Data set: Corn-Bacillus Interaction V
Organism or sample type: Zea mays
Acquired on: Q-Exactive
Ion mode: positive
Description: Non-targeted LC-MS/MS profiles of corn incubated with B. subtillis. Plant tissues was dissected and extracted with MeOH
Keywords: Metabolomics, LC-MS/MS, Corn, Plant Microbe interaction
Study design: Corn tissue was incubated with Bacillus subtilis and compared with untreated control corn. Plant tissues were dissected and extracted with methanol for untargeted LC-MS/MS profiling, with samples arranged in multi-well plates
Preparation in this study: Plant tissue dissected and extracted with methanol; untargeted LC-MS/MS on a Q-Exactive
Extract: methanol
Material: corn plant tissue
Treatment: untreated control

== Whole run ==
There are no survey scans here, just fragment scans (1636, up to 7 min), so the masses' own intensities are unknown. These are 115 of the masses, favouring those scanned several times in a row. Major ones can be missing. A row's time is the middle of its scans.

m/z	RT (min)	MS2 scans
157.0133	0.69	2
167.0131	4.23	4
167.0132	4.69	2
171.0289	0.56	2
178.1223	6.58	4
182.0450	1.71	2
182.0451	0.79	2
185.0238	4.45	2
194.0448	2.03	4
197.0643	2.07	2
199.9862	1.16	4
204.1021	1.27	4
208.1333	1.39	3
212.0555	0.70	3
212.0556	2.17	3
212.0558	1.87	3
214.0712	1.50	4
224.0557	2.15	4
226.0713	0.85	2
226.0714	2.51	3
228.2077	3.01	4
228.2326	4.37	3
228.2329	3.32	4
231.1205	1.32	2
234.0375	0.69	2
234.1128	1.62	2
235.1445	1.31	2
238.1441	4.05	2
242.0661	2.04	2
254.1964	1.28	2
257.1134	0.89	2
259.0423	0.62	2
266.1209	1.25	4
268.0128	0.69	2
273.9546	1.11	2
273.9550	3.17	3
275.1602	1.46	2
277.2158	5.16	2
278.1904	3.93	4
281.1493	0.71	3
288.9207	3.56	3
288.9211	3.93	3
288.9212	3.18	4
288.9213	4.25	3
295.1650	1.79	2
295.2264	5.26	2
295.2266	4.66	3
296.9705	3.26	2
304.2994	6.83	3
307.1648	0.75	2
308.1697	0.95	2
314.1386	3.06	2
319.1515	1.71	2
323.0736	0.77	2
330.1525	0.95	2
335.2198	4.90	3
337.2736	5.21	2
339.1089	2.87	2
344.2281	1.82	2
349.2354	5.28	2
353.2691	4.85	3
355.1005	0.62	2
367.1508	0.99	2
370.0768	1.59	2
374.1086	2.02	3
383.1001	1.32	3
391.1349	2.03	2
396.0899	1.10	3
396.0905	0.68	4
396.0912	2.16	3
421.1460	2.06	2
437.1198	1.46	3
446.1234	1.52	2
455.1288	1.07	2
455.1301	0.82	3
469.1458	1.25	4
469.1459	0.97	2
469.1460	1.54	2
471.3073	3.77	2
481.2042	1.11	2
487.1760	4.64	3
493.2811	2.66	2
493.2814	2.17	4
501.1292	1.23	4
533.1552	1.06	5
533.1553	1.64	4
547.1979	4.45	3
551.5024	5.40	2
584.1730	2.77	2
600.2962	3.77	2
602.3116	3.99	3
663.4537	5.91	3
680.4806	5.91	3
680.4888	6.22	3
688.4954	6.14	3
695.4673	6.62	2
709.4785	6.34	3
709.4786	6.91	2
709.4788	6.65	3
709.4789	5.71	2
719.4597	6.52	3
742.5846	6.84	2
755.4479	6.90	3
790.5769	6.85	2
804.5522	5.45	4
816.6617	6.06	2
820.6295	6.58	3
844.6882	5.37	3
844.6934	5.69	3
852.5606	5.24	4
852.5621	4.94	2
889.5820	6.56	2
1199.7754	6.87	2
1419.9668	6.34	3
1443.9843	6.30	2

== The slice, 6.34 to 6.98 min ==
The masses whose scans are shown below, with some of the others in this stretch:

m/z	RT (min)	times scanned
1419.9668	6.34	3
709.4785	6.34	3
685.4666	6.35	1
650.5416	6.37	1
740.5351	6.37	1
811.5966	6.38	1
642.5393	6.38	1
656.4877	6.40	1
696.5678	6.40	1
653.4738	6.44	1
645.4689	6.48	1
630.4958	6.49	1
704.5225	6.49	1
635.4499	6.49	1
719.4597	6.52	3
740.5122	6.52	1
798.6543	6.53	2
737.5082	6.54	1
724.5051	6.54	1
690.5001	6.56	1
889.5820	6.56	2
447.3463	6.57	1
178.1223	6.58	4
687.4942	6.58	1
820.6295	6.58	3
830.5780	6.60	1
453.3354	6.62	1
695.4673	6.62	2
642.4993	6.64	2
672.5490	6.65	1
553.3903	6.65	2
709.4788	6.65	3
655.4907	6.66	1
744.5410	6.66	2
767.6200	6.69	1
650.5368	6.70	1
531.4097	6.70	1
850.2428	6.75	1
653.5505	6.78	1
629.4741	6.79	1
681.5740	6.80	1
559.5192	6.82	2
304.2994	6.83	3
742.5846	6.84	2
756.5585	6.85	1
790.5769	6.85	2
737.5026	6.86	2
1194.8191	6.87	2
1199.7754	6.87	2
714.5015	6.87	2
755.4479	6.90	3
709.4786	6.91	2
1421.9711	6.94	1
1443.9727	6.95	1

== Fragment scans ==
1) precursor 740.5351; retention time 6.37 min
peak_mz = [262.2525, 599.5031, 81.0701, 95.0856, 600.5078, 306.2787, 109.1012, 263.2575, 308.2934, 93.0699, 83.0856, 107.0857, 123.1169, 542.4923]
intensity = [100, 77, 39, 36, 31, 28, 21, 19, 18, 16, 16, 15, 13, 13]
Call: Best ion formula, uncertain: C41H74NO10+. A better scan would help confirm this.
Assigned peaks: 599.5031: C39H67O4+; 542.4923: C36H64NO2+; 308.2934: C20H38NO+; 306.2787: C20H36NO+; 262.2525: C18H32N+; 123.1169: C9H15+; 109.1012: C8H13+; 107.0857: C8H11+; 95.0856: C7H11+; 93.0699: C7H9+; 83.0856: C6H11+; 81.0701: C6H9+

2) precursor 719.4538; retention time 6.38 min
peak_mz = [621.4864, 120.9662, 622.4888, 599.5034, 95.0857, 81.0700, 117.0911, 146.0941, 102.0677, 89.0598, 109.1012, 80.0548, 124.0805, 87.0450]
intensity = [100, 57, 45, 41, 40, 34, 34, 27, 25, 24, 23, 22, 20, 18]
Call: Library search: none. No formula scored well. Low-mass fragments fit 109.1012 C8H13+, 95.0857 C7H11+, 89.0598 C4H9O2+, 87.0450 C4H7O2+, 81.0700 C6H9+.

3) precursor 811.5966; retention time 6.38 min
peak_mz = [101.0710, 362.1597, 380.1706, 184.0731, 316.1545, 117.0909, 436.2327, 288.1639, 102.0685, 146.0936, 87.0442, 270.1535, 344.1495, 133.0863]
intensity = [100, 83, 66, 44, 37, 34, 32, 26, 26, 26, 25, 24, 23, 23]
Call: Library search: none. No formula scored well. Low-mass fragments fit 133.0863 C6H13O3+, 101.0710 C4H9N2O+, 87.0442 C4H7O2+.

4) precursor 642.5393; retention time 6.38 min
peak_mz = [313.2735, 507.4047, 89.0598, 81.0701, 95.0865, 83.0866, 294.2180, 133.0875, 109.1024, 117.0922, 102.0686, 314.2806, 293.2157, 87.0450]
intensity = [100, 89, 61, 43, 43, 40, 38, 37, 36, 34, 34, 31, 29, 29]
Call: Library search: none. No formula scored well. Low-mass fragments fit 95.0865 C7H11+, 89.0598 C4H9O2+, 87.0450 C4H7O2+, 83.0866 C6H11+, 81.0701 C6H9+.

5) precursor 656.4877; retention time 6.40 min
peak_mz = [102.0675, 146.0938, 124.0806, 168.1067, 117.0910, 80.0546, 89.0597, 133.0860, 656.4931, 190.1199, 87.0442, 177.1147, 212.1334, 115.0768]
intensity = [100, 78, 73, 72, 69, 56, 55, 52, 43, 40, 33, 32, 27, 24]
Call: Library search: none. No formula scored well. Low-mass fragments fit 89.0597 C4H9O2+, 87.0442 C4H7O2+.

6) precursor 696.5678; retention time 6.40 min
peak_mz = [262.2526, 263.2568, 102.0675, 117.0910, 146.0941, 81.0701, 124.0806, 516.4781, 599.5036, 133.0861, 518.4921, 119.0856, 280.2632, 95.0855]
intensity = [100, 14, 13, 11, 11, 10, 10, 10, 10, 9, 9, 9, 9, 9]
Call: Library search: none. No formula scored well. Low-mass fragments fit 119.0856 C9H11+, 95.0855 C7H11+, 81.0701 C6H9+.

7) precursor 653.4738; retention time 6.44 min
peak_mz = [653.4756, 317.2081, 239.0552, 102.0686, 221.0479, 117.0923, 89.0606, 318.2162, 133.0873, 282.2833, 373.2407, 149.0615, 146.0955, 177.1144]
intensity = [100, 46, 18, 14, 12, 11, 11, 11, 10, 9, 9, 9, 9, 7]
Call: Best ion formula, uncertain: C39H66NaO6+.
Assigned peaks: 653.4756: precursor; 317.2081: C18H30NaO3+; 239.0552: C11H11O6+

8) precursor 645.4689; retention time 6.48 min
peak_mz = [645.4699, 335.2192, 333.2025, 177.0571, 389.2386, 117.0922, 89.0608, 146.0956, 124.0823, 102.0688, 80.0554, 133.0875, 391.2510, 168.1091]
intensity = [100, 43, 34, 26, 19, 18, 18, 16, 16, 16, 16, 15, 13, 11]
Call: Best ion formula, uncertain: C37H66NaO7+. A better scan would help confirm this.

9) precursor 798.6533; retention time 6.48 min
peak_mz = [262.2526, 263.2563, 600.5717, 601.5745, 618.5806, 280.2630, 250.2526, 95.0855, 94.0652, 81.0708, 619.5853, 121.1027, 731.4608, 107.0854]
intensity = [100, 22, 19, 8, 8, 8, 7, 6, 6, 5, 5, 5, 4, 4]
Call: A weak lead: HexCer 40:2;O3, C46H87NO9, [M+H]+.
Assigned peaks: 619.5853: C44H75O+; 618.5806: C40H76NO3+; 600.5717: C40H74NO2+; 280.2630: C18H34NO+; 262.2526: C18H32N+; 250.2526: C17H32N+; 107.0854: C8H11+; 95.0855: C7H11+; 94.0652: C6H8N+; 81.0708: C6H9+

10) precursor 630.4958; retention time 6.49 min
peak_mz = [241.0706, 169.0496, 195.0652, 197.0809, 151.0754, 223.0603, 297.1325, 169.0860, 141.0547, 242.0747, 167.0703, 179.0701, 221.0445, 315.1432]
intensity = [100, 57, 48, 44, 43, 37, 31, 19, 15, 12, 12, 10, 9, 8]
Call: Ion C35H68NO8+, likely [M+NH4]+ of C35H64O8; structure open.
Assigned peaks: 315.1432: C15H23O7+; 297.1325: C15H21O6+; 241.0706: C11H13O6+; 223.0603: C11H11O5+; 221.0445: C11H9O5+; 197.0809: C10H13O4+; 195.0652: C10H11O4+; 179.0701: C10H11O3+; 169.0860: C9H13O3+; 169.0496: C8H9O4+; 167.0703: C9H11O3+; 151.0754: C9H11O2+; 141.0547: C7H9O3+

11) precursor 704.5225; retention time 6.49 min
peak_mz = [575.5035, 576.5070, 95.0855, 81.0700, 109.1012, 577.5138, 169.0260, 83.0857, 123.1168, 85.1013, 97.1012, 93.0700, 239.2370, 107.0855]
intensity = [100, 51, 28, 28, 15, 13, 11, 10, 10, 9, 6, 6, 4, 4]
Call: Ion C38H75NO8P+, likely [M+NH4]+ of C38H71O8P; structure open. Likely class: Glycerophospholipids.
Assigned peaks: 575.5035: C37H67O4+; 239.2370: C16H31O+; 169.0260: C4H10O5P+; 123.1168: C9H15+; 109.1012: C8H13+; 107.0855: C8H11+; 97.1012: C7H13+; 95.0855: C7H11+; 93.0700: C7H9+; 85.1013: C6H13+; 83.0857: C6H11+; 81.0700: C6H9+

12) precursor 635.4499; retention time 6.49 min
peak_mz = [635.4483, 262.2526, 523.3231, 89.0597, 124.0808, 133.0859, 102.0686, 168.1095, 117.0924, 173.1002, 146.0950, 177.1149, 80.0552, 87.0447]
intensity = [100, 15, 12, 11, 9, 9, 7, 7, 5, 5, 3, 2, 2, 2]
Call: Elutes with scan 10, and together they fit one molecule, C35H64O8, as [M+NH4]+ there and [M+Na]+ here. So this ion is probably C35H64NaO8+.

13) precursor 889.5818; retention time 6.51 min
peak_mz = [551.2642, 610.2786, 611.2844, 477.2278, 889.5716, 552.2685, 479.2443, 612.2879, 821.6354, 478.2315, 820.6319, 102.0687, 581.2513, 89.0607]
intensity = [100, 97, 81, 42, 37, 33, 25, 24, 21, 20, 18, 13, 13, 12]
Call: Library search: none. No formula scored well. Low-mass fragments fit 89.0607 C4H9O2+.

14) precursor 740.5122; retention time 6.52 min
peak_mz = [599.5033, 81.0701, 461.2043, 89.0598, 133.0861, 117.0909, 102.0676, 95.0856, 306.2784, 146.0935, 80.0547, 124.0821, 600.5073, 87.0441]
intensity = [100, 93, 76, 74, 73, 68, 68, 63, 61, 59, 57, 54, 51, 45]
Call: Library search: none. No formula scored well. Low-mass fragments fit 95.0856 C7H11+, 89.0598 C4H9O2+, 87.0441 C4H7O2+, 81.0701 C6H9+.

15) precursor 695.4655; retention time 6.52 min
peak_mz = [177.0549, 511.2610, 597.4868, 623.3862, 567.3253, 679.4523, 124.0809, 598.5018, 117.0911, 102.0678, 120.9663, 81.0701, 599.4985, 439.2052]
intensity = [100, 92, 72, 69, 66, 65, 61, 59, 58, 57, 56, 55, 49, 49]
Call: Best ion formula, uncertain: C37H69NaO8P+. A better scan would help confirm this. Some main peaks are unassigned, so the spectrum may be mixed.

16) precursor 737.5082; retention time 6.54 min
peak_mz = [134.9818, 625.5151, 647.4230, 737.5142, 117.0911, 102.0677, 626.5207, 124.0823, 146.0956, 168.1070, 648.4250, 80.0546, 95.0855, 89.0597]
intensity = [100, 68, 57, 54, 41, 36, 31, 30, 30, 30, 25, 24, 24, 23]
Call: Best ion formula, uncertain: C40H75NaO8P+. This ion alone may not settle the call.
Assigned peaks: 737.5142: precursor; 134.9818: CH5NaO4P+; 117.0911: C6H13O2+; 95.0855: C7H11+

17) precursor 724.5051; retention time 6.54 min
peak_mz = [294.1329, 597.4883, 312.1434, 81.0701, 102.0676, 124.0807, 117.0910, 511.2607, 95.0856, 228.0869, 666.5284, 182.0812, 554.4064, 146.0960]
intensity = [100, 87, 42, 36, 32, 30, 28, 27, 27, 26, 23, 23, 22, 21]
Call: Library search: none. No formula scored well. Low-mass fragments fit 146.0960 C10H12N+, 95.0856 C7H11+, 81.0701 C6H9+.

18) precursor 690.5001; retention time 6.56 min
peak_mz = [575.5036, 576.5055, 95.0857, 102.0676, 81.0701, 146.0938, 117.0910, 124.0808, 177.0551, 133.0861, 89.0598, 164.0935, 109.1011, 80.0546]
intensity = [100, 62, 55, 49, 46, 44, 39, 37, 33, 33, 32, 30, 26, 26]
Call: Best ion formula, uncertain: C33H72NO13+. The call may need more than this one scan.
Assigned peaks: 177.0551: C10H9O3+; 133.0861: C6H13O3+; 117.0910: C6H13O2+; 109.1011: C8H13+; 95.0857: C7H11+; 89.0598: C4H9O2+; 81.0701: C6H9+

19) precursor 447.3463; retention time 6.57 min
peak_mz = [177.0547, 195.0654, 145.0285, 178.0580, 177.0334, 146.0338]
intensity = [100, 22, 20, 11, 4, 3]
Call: [M+H]+ of C28H46O4; a weak lead is octadecyl (E)-3-(4-hydroxy-3-methoxyphenyl)prop-2-enoate, CCCCCCCCCCCCCCCCCCOC(=O)C=Cc1ccc(O)c(OC)c1 or something close to it. Likely class: Cinnamic acids and derivatives.
Assigned peaks: 195.0654: C10H11O4+; 177.0547: C10H9O3+; 145.0285: C9H5O2+

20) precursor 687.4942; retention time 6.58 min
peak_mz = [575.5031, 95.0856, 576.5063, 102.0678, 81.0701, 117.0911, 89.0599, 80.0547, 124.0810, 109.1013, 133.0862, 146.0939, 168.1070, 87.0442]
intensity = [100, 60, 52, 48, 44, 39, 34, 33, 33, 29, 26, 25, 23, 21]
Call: Ion C38H72O8P+, likely [M+H]+ of C38H71O8P; structure open. A better scan would help confirm this.
Assigned peaks: 575.5031: C37H67O4+; 117.0911: C6H13O2+; 109.1013: C8H13+; 95.0856: C7H11+; 87.0442: C4H7O2+; 81.0701: C6H9+
Possible structures for C38H71O8P [M+H]+ (probability): CCCCCC=CCC=CCCCCCCCC(=O)OC(COC(=O)CCCCCCCCCCCCCCC)COP(=O)(O)OC 0.15; CCCCCCCC=CCCCCCCCC(=O)OCC(COP(=O)(O)OC)OC(=O)CCCCCCCC=CCCCCCCC 0.03; other 0.82

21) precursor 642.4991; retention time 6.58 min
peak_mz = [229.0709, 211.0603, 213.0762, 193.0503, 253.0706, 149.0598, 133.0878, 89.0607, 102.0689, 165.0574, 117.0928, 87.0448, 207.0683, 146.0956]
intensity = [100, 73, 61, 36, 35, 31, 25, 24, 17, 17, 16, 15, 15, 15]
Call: Best ion formula, uncertain: C36H68NO8+. A better scan would help confirm this.
Assigned peaks: 253.0706: C12H13O6+; 229.0709: C10H13O6+; 213.0762: C10H13O5+; 211.0603: C10H11O5+; 207.0683: C14H9NO+•; 193.0503: C10H9O4+; 165.0574: C12H7N+•; 149.0598: C9H9O2+; 87.0448: C4H7O2+

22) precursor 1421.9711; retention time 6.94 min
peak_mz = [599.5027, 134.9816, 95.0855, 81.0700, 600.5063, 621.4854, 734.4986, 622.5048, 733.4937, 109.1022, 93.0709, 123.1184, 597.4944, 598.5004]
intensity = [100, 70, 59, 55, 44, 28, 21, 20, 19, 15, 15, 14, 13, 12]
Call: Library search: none. No formula scored well. Low-mass fragments fit 109.1022 C8H13+, 95.0855 C7H11+, 93.0709 C7H9+, 81.0700 C6H9+.

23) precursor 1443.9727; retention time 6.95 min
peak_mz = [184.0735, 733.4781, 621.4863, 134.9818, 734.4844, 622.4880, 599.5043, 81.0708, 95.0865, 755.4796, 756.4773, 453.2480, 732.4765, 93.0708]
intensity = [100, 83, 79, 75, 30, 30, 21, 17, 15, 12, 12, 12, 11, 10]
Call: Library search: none. No formula scored well. Low-mass fragments fit 95.0865 C7H11+, 93.0708 C7H9+, 81.0708 C6H9+.

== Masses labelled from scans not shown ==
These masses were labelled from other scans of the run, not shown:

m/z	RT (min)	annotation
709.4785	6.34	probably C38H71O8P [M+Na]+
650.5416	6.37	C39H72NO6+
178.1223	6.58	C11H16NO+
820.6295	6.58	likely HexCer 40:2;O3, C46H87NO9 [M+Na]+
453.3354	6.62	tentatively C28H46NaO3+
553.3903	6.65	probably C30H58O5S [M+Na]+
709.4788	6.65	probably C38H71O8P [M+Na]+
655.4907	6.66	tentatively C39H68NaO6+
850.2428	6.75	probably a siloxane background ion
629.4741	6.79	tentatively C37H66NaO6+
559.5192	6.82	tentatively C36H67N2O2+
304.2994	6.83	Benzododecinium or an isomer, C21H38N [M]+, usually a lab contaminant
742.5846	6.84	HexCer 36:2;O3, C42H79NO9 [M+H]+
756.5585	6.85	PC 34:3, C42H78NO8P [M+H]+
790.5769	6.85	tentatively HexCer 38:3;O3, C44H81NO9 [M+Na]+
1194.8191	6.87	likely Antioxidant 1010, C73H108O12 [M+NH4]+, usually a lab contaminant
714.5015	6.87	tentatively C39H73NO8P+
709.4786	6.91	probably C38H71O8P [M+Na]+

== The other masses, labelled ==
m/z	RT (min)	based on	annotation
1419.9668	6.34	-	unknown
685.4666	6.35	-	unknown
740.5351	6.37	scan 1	tentatively C41H74NO10+
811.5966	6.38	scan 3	unknown
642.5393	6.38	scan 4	unknown
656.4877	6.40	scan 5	unknown
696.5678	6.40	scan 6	unknown
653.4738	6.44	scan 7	tentatively C39H66NaO6+
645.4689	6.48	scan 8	tentatively C37H66NaO7+
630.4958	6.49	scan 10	probably C35H64O8 [M+NH4]+
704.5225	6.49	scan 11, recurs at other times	probably C38H71O8P [M+NH4]+ (perhaps background, or a peak's tail)
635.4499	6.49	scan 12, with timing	probably [M+Na]+ of the molecule that gives 630.4958 (C35H64O8)
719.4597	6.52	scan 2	unknown
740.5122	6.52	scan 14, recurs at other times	unknown (perhaps background, or a peak's tail)
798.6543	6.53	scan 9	tentatively HexCer 40:2;O3, C46H87NO9 [M+H]+
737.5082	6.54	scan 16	tentatively C40H75NaO8P+
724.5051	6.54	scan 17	unknown
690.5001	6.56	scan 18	tentatively C33H72NO13+
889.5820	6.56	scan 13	unknown
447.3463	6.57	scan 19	tentatively octadecyl (E)-3-(4-hydroxy-3-methoxyphenyl)prop-2-enoate or an isomer, C28H46O4 [M+H]+
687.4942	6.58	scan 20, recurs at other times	probably C38H71O8P [M+H]+ (perhaps background, or a peak's tail)
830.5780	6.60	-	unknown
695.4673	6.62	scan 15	tentatively C37H69NaO8P+ (the spectrum may be mixed)
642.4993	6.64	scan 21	tentatively C36H68NO8+
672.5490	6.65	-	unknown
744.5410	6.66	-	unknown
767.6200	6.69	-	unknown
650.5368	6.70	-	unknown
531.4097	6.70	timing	probably [M+H]+ of the molecule that gives 553.3903 (C30H58O5S)
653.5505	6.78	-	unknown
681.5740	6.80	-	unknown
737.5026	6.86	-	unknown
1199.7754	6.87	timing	probably [M+Na]+ of the molecule that gives 1194.8191 (likely Antioxidant 1010), usually a lab contaminant
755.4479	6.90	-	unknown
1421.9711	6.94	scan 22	unknown
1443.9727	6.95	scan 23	unknown

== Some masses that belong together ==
- At 6.49 min, 2 masses probably come from one molecule, C35H64O8: 630.4958 [M+NH4]+ and 635.4499 [M+Na]+.
- At 6.65 min, 2 masses probably come from one molecule, C30H58O5S: 553.3903 [M+Na]+ and 531.4097 [M+H]+.
- At 6.87 min, 2 masses probably come from one molecule, likely Antioxidant 1010 (C73H108O12), usually a lab contaminant: 1194.8191 [M+NH4]+ and 1199.7754 [M+Na]+.